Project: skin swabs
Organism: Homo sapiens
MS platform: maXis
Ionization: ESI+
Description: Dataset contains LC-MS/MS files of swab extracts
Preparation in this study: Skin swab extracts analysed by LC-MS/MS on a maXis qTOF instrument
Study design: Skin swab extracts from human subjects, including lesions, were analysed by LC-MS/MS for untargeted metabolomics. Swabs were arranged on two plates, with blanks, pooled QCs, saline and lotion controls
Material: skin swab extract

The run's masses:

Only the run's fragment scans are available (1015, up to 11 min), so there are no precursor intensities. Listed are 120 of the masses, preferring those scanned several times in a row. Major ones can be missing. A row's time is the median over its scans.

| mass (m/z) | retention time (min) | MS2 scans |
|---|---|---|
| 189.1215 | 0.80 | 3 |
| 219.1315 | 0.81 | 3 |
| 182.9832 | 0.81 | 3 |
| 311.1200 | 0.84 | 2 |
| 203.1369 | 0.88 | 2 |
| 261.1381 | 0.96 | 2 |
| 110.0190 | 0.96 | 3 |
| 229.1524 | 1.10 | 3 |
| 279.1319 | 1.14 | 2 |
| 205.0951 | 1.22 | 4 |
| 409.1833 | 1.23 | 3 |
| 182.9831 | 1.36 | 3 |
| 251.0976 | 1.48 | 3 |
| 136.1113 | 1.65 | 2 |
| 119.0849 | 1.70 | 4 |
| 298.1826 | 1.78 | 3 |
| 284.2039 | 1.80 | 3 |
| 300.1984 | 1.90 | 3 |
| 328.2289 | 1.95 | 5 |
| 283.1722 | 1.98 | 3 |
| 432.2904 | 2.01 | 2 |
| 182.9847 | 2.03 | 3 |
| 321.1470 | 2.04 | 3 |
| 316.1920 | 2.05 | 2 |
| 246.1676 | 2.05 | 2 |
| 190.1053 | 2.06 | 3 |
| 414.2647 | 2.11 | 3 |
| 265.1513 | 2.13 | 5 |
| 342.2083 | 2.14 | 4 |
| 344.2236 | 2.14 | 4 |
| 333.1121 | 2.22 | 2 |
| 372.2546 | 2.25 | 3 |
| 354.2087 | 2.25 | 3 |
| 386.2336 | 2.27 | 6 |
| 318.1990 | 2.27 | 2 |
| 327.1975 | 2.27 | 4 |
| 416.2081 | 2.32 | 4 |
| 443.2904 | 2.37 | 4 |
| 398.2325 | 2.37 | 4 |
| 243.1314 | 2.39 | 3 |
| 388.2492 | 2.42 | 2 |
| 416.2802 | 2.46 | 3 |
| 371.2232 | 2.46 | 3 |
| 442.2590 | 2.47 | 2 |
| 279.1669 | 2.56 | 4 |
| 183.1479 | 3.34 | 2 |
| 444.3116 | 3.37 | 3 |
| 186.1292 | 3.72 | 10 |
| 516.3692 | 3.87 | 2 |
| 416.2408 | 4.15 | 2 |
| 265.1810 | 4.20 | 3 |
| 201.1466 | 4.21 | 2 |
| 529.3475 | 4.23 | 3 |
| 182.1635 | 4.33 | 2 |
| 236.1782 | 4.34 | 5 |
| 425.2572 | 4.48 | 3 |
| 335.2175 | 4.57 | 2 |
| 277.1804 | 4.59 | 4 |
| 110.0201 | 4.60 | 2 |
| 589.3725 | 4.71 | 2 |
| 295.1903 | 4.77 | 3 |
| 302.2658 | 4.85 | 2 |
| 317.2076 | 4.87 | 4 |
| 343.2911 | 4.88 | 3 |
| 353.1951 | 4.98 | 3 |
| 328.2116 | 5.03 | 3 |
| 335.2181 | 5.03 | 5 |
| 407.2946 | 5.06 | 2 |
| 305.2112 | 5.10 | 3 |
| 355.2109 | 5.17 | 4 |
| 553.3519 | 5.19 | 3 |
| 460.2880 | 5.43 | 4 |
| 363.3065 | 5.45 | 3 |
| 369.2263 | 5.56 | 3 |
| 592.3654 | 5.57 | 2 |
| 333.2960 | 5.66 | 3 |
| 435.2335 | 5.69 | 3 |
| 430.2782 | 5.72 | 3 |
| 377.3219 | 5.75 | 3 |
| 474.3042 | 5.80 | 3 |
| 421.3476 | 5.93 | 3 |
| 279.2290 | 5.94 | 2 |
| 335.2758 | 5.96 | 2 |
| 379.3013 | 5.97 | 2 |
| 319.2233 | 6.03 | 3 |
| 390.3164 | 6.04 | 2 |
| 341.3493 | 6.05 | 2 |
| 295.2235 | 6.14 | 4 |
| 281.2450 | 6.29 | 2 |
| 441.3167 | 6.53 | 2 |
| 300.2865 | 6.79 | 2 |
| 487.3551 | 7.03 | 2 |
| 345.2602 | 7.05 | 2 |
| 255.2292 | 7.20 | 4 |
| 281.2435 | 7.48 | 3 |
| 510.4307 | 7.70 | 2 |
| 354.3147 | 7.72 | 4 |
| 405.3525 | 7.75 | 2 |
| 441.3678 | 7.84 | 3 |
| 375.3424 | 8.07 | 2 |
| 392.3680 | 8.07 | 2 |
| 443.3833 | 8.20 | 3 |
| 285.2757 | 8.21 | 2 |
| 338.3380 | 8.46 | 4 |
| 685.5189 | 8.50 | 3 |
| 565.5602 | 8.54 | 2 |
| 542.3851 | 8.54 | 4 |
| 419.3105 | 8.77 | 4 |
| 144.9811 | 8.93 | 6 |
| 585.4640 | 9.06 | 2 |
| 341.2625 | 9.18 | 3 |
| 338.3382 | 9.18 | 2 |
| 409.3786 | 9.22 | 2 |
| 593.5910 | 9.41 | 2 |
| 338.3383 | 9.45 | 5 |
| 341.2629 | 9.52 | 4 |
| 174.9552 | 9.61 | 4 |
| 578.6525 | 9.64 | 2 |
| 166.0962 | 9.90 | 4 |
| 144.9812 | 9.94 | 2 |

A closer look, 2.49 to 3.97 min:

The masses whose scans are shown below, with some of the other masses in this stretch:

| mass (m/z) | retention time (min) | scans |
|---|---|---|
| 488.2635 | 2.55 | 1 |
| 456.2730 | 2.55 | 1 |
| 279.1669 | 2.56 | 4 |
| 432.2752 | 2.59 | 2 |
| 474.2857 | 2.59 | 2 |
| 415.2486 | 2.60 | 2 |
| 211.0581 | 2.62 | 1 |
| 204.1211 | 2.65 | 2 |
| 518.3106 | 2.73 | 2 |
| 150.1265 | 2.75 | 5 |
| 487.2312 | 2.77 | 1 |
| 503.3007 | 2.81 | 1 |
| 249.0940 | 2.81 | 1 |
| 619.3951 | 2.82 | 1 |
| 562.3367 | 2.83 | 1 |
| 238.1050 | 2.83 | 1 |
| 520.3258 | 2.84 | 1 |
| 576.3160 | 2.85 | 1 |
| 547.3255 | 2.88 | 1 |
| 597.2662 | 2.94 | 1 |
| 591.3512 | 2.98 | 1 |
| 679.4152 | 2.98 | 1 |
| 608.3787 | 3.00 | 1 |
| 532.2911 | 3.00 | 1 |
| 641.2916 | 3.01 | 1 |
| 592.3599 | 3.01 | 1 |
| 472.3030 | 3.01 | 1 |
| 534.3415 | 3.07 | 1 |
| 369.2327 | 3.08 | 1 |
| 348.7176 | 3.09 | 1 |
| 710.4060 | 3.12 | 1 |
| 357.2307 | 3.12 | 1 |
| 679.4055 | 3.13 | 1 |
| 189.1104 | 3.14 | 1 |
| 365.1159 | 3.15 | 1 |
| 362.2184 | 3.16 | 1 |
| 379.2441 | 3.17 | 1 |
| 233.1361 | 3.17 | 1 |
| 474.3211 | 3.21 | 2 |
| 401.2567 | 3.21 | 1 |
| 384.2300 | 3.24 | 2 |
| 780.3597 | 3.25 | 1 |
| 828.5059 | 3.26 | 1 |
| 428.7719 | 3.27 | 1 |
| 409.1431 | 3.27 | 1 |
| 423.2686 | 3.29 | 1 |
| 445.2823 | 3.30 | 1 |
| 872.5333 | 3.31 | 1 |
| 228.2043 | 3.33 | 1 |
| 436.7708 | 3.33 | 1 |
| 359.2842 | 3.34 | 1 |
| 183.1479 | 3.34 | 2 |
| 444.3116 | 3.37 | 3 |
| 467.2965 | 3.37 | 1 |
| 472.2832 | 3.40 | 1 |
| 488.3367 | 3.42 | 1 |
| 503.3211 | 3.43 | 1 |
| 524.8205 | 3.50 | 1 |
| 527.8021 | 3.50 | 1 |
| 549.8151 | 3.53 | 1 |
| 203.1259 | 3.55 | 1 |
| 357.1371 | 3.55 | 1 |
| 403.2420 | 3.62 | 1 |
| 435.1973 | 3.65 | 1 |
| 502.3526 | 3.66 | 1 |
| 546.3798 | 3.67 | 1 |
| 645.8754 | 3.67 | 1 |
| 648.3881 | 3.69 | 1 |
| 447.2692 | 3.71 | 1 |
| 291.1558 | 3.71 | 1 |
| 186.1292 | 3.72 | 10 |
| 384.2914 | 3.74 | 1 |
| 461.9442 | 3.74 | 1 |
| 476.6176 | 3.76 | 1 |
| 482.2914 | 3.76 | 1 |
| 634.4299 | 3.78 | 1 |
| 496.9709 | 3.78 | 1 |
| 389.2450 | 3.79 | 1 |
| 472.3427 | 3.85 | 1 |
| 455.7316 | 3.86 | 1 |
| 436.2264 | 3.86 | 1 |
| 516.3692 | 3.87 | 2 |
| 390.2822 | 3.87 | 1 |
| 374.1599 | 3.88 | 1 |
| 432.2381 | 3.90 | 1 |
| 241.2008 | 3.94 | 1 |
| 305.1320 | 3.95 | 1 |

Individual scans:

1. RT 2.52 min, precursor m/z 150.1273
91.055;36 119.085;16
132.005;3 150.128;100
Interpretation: Composition C10H16N+; not identified further.
Peaks:
  m/z 91.055 C7H7+
  m/z 119.085 C9H11+
  m/z 150.128 precursor

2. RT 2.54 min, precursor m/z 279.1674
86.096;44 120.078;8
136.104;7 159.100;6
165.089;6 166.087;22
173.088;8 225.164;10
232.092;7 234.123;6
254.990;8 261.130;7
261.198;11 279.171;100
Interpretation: Likely formula C15H22N2O3 ([M+H]+, ion C15H23N2O3+). This scan alone may not settle the call.
Structure candidates for C15H22N2O3 [M+H]+, most likely first:
  H-Leu-Phe-OH, CC(C)CC(N)C(=O)NC(Cc1ccccc1)C(=O)O (31%)
  H-Ile-Phe, CCC(C)C(N)C(=O)NC(Cc1ccccc1)C(=O)O (4%)
  not listed (65%)
Peaks:
  m/z 86.096 C5H12N+
  m/z 159.100 C8H15O3+
  m/z 166.087 C9H12NO2+
  m/z 279.171 precursor

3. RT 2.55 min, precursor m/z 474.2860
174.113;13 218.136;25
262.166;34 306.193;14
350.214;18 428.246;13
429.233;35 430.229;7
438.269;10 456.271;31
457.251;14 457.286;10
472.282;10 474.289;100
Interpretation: Losses from the precursor: C2H6O to 428.246.

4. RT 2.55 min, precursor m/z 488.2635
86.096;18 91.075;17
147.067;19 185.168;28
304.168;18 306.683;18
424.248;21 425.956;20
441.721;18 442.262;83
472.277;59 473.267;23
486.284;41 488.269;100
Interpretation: Losses from the precursor: CH2O2 + H2O to 424.248. Low-mass fragments fit 91.075 C4H11O2+, 86.096 C5H12N+.

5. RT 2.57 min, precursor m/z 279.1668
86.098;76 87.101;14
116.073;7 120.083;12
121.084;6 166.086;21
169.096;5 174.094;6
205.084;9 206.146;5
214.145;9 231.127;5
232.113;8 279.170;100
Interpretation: Likely formula C15H22N2O3 ([M+H]+, ion C15H23N2O3+). This scan alone may not settle the call.
Structure candidates for C15H22N2O3 [M+H]+, most likely first:
  H-Leu-Phe-OH, CC(C)CC(N)C(=O)NC(Cc1ccccc1)C(=O)O (31%)
  H-Ile-Phe, CCC(C)C(N)C(=O)NC(Cc1ccccc1)C(=O)O (4%)
  not listed (65%)
Peaks:
  m/z 86.098 C5H12N+
  m/z 121.084 C5H13O3+
  m/z 166.086 C9H12NO2+
  m/z 169.096 C8H13N2O2+
  m/z 205.084 C12H13O3+
  m/z 214.145 C11H20NO3+
  m/z 279.170 precursor

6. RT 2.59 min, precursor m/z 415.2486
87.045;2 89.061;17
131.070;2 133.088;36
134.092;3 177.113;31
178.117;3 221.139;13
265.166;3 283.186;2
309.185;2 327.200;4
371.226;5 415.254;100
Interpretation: Likely Nonaethylene glycol, OCCOCCOCCOCCOCCOCCOCCOCCOCCO (C18H38O10, [M+H]+). This scan alone may not settle the call.
Structure candidates for C18H38O10 [M+H]+, most likely first:
  Nonaethylene glycol, OCCOCCOCCOCCOCCOCCOCCOCCOCCO (73%)
  OCCOCCOCCOCC(COCCO)COCCOCCOCCO (4%)
  OCCOCCOCCOCCOCCOCC(O)CCC(CO)(CO)CO (3%)
  not listed (20%)
Peaks:
  m/z 87.045 C4H7O2+
  m/z 89.061 C4H9O2+ (*CCOCCO)
  m/z 131.070 C6H11O3+
  m/z 133.088 C6H13O3+ (*CCOCCOCCO)
  m/z 177.113 C8H17O4+ (*CCOCCOCCOCCO)
  m/z 221.139 C10H21O5+ (*CCOCCOCCOCCOCCO)
  m/z 265.166 C12H25O6+ (*CCOCCOCCOCCOCCOCCO)
  m/z 327.200 C14H31O8+ (*OCCOCCOCCOCCOCCOCCOCCO)
  m/z 371.226 C16H35O9+
  m/z 415.254 precursor

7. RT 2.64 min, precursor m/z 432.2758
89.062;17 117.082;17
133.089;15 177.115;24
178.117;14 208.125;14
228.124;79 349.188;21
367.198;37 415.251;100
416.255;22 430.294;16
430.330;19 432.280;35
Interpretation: Comes out with scan 6, and together they fit one molecule, C18H38O10, as [M+H]+ there and [M+NH4]+ here. So this ion is probably C18H42NO10+.

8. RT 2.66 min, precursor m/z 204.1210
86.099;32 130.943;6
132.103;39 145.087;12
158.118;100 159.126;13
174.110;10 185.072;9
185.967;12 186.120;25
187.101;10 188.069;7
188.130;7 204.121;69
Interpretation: Tentative composition C9H18NO4+.
Peaks:
  m/z 132.103 C6H14NO2+
  m/z 145.087 C7H13O3+
  m/z 158.118 C8H16NO2+
  m/z 204.121 precursor

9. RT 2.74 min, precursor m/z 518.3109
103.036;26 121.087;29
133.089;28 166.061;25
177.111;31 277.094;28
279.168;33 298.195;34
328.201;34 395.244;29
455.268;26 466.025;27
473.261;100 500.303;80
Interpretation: Losses from the precursor: H2O to 500.303.

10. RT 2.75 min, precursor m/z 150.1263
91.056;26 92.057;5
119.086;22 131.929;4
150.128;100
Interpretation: Composition C10H16N+; not identified further.
Peaks:
  m/z 91.056 C7H7+
  m/z 119.086 C9H11+
  m/z 150.128 precursor

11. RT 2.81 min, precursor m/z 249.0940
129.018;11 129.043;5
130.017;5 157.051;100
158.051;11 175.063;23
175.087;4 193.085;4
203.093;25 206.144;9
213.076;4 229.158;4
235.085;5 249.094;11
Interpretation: Ranked ion formulas (unconfirmed): C9H14N4NaO3+ 0.20.

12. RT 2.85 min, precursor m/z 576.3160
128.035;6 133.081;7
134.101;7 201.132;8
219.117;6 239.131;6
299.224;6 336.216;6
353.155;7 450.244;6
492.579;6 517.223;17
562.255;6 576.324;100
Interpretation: Unassigned.

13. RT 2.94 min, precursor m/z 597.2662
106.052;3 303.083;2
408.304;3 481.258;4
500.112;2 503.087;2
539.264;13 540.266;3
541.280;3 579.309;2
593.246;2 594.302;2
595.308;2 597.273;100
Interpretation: Tentative composition C31H42NaO10+.

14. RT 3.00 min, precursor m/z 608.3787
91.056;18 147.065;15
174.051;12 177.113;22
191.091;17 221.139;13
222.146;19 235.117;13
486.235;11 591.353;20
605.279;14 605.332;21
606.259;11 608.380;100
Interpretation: Tentative composition C26H58NO14+. This scan alone may not settle the call.
Peaks:
  m/z 91.056 C7H7+
  m/z 147.065 C6H11O4+
  m/z 177.113 C8H17O4+
  m/z 191.091 C8H15O5+
  m/z 221.139 C10H21O5+
  m/z 235.117 C10H19O6+
  m/z 591.353 C26H55O14+
  m/z 608.380 precursor

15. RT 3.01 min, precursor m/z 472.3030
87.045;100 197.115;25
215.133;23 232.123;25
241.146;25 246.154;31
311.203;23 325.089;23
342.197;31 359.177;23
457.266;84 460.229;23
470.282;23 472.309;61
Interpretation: Low-mass fragments fit 87.045 C4H7O2+.

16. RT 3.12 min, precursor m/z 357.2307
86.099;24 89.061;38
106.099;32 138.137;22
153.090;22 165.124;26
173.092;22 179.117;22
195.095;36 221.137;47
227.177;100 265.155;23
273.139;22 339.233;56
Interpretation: Low-mass fragments fit 106.099 C3H12N3O+, 89.061 C4H9O2+.

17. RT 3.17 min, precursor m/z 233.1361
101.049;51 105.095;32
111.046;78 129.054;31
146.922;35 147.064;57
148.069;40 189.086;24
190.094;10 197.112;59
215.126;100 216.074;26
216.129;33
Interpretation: Losses from the precursor: H2O to 215.126.

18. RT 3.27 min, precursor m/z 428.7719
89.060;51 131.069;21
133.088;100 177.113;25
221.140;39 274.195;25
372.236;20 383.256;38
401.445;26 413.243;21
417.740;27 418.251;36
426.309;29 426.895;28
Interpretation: Low-mass fragments fit 89.060 C4H9O2+.

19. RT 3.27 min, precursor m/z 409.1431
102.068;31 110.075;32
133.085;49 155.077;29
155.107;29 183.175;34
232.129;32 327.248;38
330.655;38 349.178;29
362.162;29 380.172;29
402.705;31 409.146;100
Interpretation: Tentative composition C18H26NaO9+. This ion alone may not settle the call. Much of the strong signal is not assigned to this ion.

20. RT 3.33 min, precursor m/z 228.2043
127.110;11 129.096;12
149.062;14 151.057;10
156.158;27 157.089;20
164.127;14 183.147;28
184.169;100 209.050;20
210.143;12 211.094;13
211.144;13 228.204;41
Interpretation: Losses from the precursor: C2H7N to 183.147.

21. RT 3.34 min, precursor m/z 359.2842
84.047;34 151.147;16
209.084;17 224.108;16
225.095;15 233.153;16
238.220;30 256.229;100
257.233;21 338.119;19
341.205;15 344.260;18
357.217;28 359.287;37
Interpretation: No confident match or formula.

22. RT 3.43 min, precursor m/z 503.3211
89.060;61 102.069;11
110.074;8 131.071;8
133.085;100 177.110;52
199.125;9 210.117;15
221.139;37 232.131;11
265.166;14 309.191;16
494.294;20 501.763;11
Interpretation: Low-mass fragments fit 89.060 C4H9O2+.

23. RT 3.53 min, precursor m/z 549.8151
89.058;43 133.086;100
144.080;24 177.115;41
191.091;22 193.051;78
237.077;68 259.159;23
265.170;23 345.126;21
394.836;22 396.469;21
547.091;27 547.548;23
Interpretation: Low-mass fragments fit 89.058 C4H9O2+.

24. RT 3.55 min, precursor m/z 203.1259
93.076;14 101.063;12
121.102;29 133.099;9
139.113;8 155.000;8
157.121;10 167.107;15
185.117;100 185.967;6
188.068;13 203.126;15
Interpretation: Tentatively Sebacic acid, O=C(O)CCCCCCCCC(=O)O or a related isomer (C10H18O4, [M+H]+).
Structure candidates for C10H18O4 [M+H]+, most likely first:
  Sebacic acid, O=C(O)CCCCCCCCC(=O)O (42%)
  not listed (58%)
Peaks:
  m/z 121.102 C9H13+
  m/z 139.113 C9H15O+
  m/z 157.121 C9H17O2+
  m/z 167.107 C10H15O2+
  m/z 185.117 C10H17O3+
  m/z 203.126 precursor

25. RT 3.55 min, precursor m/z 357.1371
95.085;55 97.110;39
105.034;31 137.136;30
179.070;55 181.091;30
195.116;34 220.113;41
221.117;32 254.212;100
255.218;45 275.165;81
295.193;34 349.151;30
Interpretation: The ion at 179.070 would be the monomer if this is a proton-bound dimer.

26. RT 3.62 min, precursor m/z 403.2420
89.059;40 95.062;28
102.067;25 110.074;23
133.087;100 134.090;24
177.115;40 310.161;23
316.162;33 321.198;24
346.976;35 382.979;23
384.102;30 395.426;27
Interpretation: Low-mass fragments fit 95.062 C5H7N2+, 89.059 C4H9O2+.

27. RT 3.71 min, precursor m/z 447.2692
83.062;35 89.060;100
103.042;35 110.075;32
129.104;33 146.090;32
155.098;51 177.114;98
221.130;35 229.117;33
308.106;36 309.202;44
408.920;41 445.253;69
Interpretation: Low-mass fragments fit 129.104 C6H13N2O+, 89.060 C4H9O2+.

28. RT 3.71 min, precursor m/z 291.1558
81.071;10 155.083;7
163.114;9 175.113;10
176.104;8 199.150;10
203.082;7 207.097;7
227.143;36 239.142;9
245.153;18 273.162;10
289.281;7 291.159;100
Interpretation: Tentative composition C17H23O4+. This scan alone may not settle the call.
Peaks:
  m/z 81.071 C6H9+
  m/z 175.113 C12H15O+
  m/z 227.143 C16H19O+
  m/z 245.153 C16H21O2+
  m/z 291.159 precursor

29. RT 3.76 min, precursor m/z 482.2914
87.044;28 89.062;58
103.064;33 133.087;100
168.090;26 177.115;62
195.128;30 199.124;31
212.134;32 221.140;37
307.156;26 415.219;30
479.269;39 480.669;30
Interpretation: Low-mass fragments fit 87.044 C4H7O2+.

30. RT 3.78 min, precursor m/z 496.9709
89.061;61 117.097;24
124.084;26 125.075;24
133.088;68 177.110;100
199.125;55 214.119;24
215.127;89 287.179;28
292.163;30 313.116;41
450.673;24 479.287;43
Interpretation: Low-mass fragments fit 89.061 C4H9O2+.

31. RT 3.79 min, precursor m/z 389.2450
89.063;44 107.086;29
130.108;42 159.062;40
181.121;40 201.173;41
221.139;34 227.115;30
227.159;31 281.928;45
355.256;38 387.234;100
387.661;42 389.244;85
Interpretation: Losses from the precursor: H2S to 355.256.

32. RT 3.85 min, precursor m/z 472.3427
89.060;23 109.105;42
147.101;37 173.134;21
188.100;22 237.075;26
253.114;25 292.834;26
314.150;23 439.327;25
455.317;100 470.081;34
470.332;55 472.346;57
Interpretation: Losses from the precursor: NH3 to 455.317. Low-mass fragments fit 89.060 C4H9O2+.

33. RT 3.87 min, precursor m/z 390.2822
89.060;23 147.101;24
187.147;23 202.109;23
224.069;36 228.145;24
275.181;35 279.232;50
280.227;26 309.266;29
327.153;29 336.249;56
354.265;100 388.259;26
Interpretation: Ranked ion formulas (unconfirmed): C20H40NO6+ 0.12. Losses from the precursor: 3 H2O to 336.249. Low-mass fragments fit 89.060 C4H9O2+.

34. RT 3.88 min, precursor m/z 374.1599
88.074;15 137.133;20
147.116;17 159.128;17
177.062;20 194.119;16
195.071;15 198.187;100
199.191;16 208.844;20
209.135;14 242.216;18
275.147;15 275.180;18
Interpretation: Low-mass fragments fit 137.133 C10H17+, 88.074 C4H10NO+.

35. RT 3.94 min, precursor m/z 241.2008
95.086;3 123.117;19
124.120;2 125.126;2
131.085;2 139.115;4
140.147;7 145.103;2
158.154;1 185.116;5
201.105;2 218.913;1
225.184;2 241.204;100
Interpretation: Low-mass fragments fit 123.117 C9H15+, 95.086 C7H11+.

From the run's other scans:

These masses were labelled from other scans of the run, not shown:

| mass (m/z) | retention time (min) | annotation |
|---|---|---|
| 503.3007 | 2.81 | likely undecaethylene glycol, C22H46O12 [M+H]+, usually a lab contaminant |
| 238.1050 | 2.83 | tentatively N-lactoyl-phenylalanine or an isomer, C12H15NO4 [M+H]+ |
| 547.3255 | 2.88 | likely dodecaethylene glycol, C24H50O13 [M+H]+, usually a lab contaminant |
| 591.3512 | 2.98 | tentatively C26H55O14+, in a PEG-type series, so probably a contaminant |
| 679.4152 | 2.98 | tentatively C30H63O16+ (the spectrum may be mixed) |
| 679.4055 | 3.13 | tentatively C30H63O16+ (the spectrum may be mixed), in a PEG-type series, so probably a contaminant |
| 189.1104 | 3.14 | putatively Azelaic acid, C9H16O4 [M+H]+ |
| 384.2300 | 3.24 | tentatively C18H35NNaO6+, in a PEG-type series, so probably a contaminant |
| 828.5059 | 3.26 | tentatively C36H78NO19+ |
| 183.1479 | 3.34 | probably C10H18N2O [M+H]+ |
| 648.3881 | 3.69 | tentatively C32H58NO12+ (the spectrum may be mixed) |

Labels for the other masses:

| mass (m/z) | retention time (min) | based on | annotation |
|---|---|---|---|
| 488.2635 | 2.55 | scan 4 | not assigned |
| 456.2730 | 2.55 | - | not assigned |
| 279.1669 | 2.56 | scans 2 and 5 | probably C15H22N2O3 [M+H]+ |
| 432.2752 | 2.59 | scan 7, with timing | probably [M+NH4]+ of the molecule that gives 415.2486 (likely Nonaethylene glycol), usually a lab contaminant |
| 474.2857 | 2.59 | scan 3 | not assigned |
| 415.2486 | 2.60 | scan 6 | likely Nonaethylene glycol, C18H38O10 [M+H]+, usually a lab contaminant |
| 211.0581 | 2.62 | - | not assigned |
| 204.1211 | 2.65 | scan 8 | tentatively C9H18NO4+ |
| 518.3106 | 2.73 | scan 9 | not assigned |
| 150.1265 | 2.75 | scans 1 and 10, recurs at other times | C10H16N+ (perhaps background, or a peak's tail) |
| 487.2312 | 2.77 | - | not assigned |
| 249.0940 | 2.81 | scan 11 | not assigned |
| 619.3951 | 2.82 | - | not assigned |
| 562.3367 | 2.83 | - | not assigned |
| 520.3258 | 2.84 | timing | probably [M+NH4]+ of the molecule that gives 503.3007 (likely undecaethylene glycol), usually a lab contaminant |
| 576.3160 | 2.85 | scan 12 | not assigned |
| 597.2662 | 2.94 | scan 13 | tentatively C31H42NaO10+ |
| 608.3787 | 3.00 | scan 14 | tentatively C26H58NO14+ |
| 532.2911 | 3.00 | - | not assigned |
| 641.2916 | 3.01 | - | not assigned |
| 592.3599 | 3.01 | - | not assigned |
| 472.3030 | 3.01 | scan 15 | not assigned |
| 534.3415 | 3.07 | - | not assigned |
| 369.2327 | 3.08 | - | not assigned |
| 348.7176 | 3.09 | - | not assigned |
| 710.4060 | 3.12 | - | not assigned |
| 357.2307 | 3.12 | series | probably an ethoxylated polymer, in a series with steps of C2H4O |
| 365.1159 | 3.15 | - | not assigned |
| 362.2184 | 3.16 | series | probably an ethoxylated polymer, in a series with steps of C2H4O |
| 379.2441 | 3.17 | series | probably an ethoxylated polymer, in a series with steps of C2H4O |
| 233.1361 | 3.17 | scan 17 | not assigned |
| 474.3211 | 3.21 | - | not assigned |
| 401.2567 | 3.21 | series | probably an ethoxylated polymer, in a series with steps of C2H4O |
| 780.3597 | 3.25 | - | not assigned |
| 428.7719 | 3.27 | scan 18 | not assigned |
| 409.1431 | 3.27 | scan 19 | tentatively C18H26NaO9+ (the spectrum may be mixed) |
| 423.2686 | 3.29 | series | probably an ethoxylated polymer, in a series with steps of C2H4O |
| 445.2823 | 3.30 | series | probably an ethoxylated polymer, in a series with steps of C2H4O |
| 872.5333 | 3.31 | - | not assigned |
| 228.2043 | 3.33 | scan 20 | not assigned |
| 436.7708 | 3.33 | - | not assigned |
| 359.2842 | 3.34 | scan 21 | not assigned |
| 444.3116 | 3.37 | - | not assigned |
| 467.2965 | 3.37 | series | probably an ethoxylated polymer, in a series with steps of C2H4O |
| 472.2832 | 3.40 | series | probably an ethoxylated polymer, in a series with steps of C2H4O |
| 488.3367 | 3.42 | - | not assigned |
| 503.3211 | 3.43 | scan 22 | not assigned |
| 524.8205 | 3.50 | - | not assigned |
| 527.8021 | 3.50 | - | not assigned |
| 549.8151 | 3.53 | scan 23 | not assigned |
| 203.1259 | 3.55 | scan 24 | tentatively Sebacic acid or an isomer, C10H18O4 [M+H]+ |
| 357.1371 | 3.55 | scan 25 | not assigned |
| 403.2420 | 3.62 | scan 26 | not assigned |
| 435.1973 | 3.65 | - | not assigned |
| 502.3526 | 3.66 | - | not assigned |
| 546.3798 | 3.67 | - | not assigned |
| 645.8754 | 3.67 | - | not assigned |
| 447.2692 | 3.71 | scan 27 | not assigned |
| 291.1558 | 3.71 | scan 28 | tentatively C17H23O4+ |
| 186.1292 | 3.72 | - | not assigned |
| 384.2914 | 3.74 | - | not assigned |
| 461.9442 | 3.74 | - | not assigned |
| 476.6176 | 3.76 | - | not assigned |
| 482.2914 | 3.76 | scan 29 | not assigned |
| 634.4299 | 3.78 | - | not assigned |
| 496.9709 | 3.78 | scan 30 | not assigned |
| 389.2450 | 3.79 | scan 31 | not assigned |
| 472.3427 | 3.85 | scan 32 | not assigned |
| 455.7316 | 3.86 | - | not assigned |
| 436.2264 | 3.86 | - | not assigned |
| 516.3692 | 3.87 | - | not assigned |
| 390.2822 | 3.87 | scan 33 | not assigned |
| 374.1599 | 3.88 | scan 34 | not assigned |
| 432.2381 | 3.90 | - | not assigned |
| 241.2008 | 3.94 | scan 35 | not assigned |
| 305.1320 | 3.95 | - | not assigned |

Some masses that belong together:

- At 2.60 min, 2 masses probably come from one molecule, likely Nonaethylene glycol (C18H38O10), usually a lab contaminant: 415.2486 [M+H]+ and 432.2752 [M+NH4]+.
- At 2.81 min, 2 masses probably come from one molecule, likely undecaethylene glycol (C22H46O12), usually a lab contaminant: 503.3007 [M+H]+ and 520.3258 [M+NH4]+.